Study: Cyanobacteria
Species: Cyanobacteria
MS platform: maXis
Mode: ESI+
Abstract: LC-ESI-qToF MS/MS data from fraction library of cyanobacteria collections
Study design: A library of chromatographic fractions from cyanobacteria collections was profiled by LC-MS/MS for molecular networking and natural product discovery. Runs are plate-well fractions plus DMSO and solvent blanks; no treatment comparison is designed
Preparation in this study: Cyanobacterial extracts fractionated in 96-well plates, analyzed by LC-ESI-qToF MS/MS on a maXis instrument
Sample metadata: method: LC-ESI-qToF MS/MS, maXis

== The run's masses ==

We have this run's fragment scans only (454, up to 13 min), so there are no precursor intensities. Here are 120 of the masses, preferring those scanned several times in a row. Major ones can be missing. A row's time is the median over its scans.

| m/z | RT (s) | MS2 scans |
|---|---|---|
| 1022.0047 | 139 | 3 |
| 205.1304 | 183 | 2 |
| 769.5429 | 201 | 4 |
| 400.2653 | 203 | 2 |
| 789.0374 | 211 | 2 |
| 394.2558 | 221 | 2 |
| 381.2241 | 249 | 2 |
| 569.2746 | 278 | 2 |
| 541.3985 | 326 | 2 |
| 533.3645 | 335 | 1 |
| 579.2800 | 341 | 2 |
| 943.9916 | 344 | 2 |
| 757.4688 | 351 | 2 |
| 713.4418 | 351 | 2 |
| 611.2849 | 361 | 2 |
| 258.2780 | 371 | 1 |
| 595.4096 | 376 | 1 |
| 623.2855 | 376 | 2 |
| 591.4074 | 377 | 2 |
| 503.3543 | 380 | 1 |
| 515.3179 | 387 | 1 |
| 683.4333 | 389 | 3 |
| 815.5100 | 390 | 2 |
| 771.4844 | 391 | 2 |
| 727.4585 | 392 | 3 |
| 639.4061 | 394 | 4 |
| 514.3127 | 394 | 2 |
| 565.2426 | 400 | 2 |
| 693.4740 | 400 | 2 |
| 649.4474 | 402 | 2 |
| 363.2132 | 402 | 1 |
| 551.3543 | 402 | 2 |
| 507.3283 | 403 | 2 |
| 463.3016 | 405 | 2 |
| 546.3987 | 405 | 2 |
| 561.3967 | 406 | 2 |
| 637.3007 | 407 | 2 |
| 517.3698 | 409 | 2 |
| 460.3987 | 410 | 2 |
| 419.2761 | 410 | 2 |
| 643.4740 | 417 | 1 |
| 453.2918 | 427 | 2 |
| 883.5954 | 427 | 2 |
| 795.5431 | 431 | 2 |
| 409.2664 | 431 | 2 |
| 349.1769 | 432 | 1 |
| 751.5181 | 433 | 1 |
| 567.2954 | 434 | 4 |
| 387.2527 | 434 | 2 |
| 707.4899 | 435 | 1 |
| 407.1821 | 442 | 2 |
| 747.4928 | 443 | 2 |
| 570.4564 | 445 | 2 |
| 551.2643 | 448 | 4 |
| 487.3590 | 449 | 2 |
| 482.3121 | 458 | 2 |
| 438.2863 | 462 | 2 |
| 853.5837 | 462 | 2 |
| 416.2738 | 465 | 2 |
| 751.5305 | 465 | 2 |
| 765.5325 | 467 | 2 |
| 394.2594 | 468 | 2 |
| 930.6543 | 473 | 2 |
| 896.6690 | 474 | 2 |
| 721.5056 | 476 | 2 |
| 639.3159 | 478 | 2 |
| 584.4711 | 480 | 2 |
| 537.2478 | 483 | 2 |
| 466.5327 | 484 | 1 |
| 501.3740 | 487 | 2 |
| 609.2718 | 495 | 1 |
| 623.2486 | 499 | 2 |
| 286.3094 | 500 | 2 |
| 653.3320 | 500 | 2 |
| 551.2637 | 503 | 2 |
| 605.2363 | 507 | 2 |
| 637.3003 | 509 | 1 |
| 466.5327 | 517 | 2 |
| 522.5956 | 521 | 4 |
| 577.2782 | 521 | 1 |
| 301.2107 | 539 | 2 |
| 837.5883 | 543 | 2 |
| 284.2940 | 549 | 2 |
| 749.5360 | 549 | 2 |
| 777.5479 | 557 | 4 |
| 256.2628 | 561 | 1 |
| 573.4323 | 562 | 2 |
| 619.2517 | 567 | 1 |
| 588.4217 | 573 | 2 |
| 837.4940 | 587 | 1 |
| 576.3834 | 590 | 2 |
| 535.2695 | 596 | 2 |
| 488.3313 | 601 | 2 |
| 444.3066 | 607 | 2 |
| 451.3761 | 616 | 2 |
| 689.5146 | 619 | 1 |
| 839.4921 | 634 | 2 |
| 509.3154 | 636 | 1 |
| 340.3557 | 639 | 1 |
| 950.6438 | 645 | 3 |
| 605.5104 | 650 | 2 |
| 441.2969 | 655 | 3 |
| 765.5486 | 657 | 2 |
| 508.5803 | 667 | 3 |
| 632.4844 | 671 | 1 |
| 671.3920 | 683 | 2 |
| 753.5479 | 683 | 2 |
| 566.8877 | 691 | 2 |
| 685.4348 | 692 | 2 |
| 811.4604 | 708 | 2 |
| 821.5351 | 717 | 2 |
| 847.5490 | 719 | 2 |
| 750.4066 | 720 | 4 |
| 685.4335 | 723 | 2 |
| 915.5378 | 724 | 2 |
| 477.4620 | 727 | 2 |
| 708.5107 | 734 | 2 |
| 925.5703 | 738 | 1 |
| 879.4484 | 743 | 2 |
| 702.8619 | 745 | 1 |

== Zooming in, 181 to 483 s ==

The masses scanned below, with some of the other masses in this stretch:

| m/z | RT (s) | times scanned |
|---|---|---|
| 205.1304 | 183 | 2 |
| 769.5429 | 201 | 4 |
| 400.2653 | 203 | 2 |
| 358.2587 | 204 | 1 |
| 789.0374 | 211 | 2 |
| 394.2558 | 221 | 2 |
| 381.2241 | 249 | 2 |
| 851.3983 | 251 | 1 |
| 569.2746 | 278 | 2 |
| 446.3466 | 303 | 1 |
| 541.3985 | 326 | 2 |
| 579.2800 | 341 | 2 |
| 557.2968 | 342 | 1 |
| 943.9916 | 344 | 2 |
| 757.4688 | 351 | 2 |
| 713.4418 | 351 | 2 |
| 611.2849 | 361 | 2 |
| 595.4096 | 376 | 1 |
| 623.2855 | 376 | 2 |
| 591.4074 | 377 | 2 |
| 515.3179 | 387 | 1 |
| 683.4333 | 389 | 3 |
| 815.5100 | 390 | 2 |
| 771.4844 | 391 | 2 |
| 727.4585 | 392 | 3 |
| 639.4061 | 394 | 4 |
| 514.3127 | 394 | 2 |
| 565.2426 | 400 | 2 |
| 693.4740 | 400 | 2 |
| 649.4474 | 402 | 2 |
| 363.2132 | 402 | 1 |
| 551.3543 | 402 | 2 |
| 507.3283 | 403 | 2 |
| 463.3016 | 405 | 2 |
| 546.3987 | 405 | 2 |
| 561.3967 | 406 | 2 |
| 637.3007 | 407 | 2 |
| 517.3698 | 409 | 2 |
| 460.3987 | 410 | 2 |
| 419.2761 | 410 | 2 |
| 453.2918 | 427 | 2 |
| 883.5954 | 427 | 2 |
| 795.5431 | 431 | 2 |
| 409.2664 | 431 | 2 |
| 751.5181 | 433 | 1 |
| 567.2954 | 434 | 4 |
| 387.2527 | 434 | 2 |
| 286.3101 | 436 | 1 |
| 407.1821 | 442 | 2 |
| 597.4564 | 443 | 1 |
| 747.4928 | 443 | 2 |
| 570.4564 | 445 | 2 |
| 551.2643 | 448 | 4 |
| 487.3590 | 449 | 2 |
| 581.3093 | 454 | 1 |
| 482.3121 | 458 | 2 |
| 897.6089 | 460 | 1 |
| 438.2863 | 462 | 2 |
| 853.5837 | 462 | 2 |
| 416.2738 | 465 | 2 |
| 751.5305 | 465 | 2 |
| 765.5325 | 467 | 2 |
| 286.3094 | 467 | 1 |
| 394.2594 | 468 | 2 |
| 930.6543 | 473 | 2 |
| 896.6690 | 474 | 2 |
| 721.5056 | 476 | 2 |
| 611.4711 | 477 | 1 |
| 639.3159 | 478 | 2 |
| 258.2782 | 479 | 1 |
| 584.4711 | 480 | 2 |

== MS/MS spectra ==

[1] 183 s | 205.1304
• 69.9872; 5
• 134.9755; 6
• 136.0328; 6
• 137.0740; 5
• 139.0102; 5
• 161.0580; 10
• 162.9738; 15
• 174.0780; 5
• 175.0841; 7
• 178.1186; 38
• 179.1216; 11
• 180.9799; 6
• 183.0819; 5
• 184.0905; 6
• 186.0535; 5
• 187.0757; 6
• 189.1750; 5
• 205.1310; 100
Ion formula probably C10H18N2NaO+. This scan alone may not settle the call.

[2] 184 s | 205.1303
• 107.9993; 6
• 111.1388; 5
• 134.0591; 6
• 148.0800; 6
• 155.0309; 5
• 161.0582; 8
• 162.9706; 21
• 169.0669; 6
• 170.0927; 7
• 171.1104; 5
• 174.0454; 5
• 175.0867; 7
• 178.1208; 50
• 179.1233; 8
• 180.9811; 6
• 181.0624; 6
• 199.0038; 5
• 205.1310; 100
Ion formula probably C10H18N2NaO+. This scan alone may not settle the call.

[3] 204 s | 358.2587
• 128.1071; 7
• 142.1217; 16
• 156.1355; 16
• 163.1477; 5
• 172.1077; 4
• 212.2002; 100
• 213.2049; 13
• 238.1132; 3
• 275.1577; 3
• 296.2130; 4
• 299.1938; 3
Ion formula probably C19H36NO5+.
Assigned peaks: 128.1071 = C7H14NO+; 142.1217 = C8H16NO+; 163.1477 = C12H19+; 212.2002 = C13H26NO+

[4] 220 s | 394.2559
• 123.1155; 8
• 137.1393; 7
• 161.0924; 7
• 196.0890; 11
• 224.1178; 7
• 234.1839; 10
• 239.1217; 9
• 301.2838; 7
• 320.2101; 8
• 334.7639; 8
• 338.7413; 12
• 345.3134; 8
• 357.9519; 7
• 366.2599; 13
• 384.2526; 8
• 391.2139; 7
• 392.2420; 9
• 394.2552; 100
Ion formula probably C20H37NNaO5+. This ion alone may not settle the call.

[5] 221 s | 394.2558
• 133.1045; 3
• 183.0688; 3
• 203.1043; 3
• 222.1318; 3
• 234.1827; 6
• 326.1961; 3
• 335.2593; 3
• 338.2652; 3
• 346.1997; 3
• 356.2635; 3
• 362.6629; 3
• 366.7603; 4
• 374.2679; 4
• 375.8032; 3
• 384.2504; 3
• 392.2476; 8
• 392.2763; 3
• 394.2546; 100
Ion formula probably C20H37NNaO5+. This ion alone may not settle the call.

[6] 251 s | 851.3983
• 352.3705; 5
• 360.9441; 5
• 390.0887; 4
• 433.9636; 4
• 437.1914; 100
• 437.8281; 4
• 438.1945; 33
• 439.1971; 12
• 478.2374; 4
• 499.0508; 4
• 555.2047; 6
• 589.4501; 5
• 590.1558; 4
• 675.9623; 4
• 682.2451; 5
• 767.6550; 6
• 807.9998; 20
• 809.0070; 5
Ion formula probably C48H60NaO12+.

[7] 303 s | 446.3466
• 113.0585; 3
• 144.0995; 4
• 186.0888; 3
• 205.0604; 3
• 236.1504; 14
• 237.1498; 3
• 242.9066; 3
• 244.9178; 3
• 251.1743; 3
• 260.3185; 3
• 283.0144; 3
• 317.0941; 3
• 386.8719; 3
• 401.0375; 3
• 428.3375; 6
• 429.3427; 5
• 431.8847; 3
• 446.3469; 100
Ion formula probably C24H48NO6+.

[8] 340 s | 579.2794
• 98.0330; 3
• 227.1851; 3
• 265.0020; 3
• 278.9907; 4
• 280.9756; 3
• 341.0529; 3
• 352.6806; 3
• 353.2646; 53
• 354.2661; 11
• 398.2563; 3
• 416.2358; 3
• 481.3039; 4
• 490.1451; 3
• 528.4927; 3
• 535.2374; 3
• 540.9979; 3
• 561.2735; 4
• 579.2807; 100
Ion formula probably C25H48NaO11S+. This ion alone may not settle the call.
Assigned peaks: 227.1851 = C14H27S+; 265.0020 = C8H9O8S+; 481.3039 = C23H45O10+ (C2H3NaOS lost); 561.2735 = C25H46NaO10S+ (H2O lost); 579.2807 = C25H48NaO11S+ precursor

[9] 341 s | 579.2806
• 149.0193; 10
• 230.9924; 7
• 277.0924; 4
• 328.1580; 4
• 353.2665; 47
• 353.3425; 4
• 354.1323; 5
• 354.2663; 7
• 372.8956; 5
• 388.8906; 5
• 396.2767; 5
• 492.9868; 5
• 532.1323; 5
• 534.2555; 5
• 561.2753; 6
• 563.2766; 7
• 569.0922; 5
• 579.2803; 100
Probably SQMG 16:0, C25H48O11S, as [M+Na]+.
Assigned peaks: 353.3425 = C23H45O2+; 561.2753 = C25H46NaO10S+ (H2O lost); 579.2803 = C25H48NaO11S+ precursor

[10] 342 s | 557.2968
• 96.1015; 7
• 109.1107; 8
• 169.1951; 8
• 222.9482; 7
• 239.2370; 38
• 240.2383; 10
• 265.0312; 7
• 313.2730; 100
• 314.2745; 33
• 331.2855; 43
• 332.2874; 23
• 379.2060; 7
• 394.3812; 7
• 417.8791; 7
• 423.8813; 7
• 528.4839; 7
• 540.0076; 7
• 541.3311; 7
Comes out with scan 9, and together they fit one molecule, C25H48O11S, as [M+Na]+ there and [M+H]+ here. Tentatively the lipid SQMG 16:0 (C25H48O11S, [M+H]+).
Assigned peaks: 169.1951 = C12H25+; 239.2370 = C16H31O+; 313.2730 = C19H37O3+; 331.2855 = C19H39O4+

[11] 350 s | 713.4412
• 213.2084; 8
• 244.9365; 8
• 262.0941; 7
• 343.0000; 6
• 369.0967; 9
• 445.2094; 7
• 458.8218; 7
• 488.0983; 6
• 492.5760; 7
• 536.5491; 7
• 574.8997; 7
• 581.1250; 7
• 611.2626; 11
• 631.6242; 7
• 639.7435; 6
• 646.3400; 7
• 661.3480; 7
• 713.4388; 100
Ion formula probably C37H60N4NaO8+. What was isolated is the M+2 isotope of that ion.

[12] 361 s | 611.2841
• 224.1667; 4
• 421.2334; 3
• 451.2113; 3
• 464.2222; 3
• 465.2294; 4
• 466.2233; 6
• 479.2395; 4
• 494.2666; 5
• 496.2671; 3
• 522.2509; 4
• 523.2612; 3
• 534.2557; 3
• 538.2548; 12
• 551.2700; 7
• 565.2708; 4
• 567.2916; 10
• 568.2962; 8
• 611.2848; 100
C35H39N4O6+; most likely C35H38N4O6 as [M+H]+. No structure assigned. This scan alone may not settle the call.
Assigned peaks: 224.1667 = C13H22NO2+; 465.2294 = C29H29N4O2+; 523.2612 = C33H35N2O4+ (C2H4N2O2 lost); 534.2557 = C30H36N3O6+ (C5H3N lost); 538.2548 = C34H36NO5+ (CH3N3O lost); 551.2700 = C33H35N4O4+ (C2H4O2 lost); 567.2916 = C34H39N4O4+ (CO2 lost); 611.2848 = C35H39N4O6+ precursor

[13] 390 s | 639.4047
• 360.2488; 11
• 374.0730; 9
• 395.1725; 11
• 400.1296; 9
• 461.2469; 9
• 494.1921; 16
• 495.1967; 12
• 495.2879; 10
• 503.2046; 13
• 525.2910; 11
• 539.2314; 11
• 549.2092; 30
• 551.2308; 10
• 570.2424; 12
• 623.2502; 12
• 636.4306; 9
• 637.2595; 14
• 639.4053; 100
Ion formula probably C33H60NaO10+. This ion alone may not settle the call. Much of the strong signal is not assigned to this ion.

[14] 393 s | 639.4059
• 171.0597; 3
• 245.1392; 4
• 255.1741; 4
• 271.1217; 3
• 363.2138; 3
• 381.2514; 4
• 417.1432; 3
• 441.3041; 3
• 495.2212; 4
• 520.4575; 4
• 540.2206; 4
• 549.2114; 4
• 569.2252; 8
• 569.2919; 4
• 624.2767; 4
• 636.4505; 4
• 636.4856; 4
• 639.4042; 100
Ion formula probably C33H60NaO10+. This ion alone may not settle the call.

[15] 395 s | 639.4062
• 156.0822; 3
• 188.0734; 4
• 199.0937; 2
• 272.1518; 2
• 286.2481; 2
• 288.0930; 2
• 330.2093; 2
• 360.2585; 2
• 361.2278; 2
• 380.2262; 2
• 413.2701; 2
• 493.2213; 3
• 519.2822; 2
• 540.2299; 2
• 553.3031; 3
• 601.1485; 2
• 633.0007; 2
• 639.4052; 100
Ion formula probably C33H60NaO10+. This ion alone may not settle the call.

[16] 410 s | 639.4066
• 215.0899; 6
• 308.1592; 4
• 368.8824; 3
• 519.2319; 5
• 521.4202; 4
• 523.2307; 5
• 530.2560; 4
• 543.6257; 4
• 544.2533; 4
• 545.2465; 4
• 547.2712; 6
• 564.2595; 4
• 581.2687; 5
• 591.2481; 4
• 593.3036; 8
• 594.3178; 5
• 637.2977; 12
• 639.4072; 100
Ion formula probably C33H60NaO10+. This ion alone may not settle the call.

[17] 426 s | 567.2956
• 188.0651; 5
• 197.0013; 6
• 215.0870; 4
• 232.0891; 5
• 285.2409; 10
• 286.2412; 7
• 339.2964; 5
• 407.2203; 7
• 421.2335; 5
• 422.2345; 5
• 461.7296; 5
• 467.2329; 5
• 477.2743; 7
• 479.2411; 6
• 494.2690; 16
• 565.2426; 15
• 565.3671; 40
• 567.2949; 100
Ion formula probably C34H39N4O4+. This scan alone may not settle the call.

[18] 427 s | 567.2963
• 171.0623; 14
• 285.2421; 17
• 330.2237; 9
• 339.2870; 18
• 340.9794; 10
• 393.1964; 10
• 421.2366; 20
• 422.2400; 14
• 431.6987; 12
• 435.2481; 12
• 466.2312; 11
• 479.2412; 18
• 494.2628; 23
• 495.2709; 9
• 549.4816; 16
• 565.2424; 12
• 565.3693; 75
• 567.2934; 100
Ion formula probably C34H39N4O4+. This scan alone may not settle the call.

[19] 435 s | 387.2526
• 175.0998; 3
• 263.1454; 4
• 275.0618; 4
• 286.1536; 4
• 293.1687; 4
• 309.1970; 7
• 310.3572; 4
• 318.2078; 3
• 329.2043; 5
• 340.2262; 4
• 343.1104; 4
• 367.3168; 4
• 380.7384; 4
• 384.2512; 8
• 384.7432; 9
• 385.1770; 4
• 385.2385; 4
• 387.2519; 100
Ion formula probably C22H36NaO4+. This ion alone may not settle the call.

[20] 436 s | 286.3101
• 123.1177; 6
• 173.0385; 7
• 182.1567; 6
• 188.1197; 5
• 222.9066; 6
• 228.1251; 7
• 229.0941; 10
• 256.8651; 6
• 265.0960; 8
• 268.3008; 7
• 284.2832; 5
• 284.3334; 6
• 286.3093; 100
Ion formula probably C18H40NO+. This scan alone may not settle the call.

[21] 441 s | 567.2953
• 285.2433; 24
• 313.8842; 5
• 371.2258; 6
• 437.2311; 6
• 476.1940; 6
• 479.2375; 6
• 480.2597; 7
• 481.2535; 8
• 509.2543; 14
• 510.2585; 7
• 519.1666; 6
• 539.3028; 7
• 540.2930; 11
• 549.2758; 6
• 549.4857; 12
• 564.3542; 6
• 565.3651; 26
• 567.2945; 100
Ion formula probably C34H39N4O4+. This scan alone may not settle the call.

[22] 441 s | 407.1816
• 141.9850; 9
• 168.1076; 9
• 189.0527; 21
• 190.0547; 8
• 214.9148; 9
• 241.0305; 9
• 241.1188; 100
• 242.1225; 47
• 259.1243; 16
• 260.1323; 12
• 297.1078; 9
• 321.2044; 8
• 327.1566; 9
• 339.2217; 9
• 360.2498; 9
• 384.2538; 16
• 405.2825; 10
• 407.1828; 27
C23H28NaO5+; most likely C23H28O5 as [M+Na]+. No structure assigned. This scan alone may not settle the call.
Assigned peaks: 241.1188 = C14H18NaO2+; 297.1078 = C16H18NaO4+; 407.1828 = C23H28NaO5+ precursor

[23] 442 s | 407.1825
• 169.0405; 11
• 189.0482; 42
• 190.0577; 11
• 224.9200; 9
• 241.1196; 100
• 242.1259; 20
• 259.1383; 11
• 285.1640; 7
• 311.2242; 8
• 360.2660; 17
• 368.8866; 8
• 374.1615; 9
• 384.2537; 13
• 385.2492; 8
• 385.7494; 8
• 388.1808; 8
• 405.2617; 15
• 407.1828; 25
Ion formula probably C23H28NaO5+. This scan alone may not settle the call.

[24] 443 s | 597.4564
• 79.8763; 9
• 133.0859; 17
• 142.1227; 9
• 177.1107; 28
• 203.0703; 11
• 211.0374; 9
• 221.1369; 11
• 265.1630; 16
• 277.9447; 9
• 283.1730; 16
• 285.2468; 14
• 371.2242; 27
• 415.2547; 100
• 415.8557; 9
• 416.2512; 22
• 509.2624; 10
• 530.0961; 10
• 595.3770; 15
Ion formula probably C31H65O10+.
Candidates for C31H64O10 [M+H]+, with the chance of each: 0.19 CCCCCCCCCCCCCOCCOCCOCCOCCOCCOCCOCCOCCOCCO; 0.14 CCCCCCCC(CCCCC)OCCOCCOCCOCCOCCOCCOCCOCCOCCO; 0.67 none of these
Assigned peaks: 133.0859 = C6H13O3+; 177.1107 = C8H17O4+; 203.0703 = C12H11O3+; 221.1369 = C10H21O5+; 265.1630 = C12H25O6+; 283.1730 = C12H27O7+; 371.2242 = C16H35O9+; 415.2547 = C18H39O10+

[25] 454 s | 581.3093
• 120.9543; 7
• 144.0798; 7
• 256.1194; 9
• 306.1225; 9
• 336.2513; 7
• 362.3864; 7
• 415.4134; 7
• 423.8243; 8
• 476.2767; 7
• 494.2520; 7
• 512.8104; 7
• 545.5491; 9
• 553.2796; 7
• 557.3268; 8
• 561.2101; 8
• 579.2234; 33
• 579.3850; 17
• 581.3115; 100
Ion formula probably C35H41N4O4+. This scan alone may not settle the call.

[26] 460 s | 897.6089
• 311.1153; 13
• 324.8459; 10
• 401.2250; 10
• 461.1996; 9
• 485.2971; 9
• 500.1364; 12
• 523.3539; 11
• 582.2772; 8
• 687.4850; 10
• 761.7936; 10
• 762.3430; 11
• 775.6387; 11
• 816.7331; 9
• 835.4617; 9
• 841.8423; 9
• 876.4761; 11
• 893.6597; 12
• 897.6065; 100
Ion formula probably C52H86N2O8P+. This ion alone may not settle the call.

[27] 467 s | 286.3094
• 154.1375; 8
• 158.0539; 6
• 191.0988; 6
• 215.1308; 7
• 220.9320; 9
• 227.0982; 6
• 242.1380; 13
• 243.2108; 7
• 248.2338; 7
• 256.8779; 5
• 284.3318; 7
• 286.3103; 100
Ion formula probably C18H40NO+. This scan alone may not settle the call.

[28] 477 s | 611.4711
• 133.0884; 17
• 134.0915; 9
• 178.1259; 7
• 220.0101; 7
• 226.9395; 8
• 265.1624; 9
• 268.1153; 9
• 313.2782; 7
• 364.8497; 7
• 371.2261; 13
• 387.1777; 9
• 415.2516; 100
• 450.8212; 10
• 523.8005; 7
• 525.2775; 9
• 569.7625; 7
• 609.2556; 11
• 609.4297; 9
Ion formula probably C32H67O10+.
Candidates for C32H66O10 [M+H]+, with the chance of each: 0.20 CCCCCCCCCCCCCCOCCOCCOCCOCCOCCOCCOCCOCCOCCO; 0.03 CC(C)(C)OCCCCCCCCCCCCOCCOCCOCCOCCOCCOCCOCCOCCO; 0.77 none of these
Assigned peaks: 265.1624 = C12H25O6+; 371.2261 = C16H35O9+; 415.2516 = C18H39O10+

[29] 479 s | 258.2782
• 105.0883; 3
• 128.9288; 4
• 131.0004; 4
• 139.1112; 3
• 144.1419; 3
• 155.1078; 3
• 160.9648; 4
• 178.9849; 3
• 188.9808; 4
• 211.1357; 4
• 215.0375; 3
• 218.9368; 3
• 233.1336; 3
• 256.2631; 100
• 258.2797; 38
Ion formula probably C16H36NO+. This scan alone may not settle the call.

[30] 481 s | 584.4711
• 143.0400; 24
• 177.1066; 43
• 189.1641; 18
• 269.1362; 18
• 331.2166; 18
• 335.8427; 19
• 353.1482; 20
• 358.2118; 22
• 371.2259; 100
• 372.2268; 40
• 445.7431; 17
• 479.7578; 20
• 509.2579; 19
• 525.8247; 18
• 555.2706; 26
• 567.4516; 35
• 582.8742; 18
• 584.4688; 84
Ion formula probably C30H66NO9+. Much of the strong signal is not assigned to this ion.

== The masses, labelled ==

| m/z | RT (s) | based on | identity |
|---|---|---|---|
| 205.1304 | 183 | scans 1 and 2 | tentatively C10H18N2NaO+ |
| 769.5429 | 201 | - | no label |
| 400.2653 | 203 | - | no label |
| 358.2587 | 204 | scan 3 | tentatively C19H36NO5+ |
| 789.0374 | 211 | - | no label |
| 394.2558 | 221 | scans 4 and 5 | tentatively C20H37NNaO5+ |
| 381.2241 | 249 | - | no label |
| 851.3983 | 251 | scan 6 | tentatively C48H60NaO12+ |
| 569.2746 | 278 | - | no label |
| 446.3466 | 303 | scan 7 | tentatively C24H48NO6+ |
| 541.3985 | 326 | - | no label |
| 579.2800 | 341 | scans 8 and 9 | likely SQMG 16:0, C25H48O11S [M+Na]+ |
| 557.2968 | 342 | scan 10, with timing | probably [M+H]+ of the molecule that gives 579.2800 (likely SQMG 16:0) |
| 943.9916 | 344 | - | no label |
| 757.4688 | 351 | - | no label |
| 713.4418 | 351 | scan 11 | perhaps an isotope peak of C37H60N4NaO8+ |
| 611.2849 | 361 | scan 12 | probably C35H38N4O6 [M+H]+ |
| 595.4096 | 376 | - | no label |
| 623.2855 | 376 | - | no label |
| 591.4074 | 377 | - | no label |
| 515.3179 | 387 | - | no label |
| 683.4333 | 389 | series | probably a PEG-type polymer or detergent, in a series with steps of C2H4O |
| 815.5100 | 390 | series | probably a PEG-type polymer or detergent, in a series with steps of C2H4O |
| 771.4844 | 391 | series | probably a PEG-type polymer or detergent, in a series with steps of C2H4O |
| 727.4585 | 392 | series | probably a PEG-type polymer or detergent, in a series with steps of C2H4O |
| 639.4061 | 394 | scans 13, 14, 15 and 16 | tentatively C33H60NaO10+ (the spectrum may be mixed), in a PEG-type series, so probably a contaminant |
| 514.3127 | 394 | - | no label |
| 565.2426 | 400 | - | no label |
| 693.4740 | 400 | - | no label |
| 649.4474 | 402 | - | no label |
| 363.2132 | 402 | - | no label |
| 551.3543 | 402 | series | probably a PEG-type polymer or detergent, in a series with steps of C2H4O |
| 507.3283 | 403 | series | probably a PEG-type polymer or detergent, in a series with steps of C2H4O |
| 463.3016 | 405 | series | probably a PEG-type polymer or detergent, in a series with steps of C2H4O |
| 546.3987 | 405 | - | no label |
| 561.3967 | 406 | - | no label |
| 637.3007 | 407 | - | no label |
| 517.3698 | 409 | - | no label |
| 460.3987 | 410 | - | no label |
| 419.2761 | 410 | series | probably a PEG-type polymer or detergent, in a series with steps of C2H4O |
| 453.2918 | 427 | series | probably a PEG-type polymer or detergent, in a series with steps of C2H4O |
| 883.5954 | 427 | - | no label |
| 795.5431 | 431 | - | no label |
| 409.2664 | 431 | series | probably a PEG-type polymer or detergent, in a series with steps of C2H4O |
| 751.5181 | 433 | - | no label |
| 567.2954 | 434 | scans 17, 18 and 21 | tentatively C34H39N4O4+ |
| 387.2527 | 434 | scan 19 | tentatively C22H36NaO4+, in a PEG-type series, so probably a contaminant |
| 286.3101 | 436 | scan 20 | tentatively C18H40NO+ |
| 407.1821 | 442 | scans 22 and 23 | probably C23H28O5 [M+Na]+ |
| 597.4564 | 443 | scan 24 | tentatively C31H65O10+ |
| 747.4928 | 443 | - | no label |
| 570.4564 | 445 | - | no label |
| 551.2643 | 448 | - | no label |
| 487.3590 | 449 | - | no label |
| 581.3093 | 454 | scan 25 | tentatively C35H41N4O4+ |
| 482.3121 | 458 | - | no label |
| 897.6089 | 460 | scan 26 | tentatively C52H86N2O8P+ |
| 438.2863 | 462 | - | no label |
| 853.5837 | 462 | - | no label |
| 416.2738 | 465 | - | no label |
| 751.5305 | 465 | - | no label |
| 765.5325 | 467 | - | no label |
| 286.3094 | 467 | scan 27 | tentatively C18H40NO+ |
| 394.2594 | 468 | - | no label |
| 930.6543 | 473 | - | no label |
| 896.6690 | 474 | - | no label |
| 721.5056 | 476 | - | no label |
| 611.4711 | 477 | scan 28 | tentatively C32H67O10+ |
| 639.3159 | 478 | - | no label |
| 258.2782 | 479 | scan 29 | tentatively C16H36NO+ |
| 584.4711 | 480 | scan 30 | tentatively C30H66NO9+ (the spectrum may be mixed) |

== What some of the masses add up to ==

- At 341 s, 2 masses probably come from one molecule, likely SQMG 16:0 (C25H48O11S): 579.2800 [M+Na]+ and 557.2968 [M+H]+.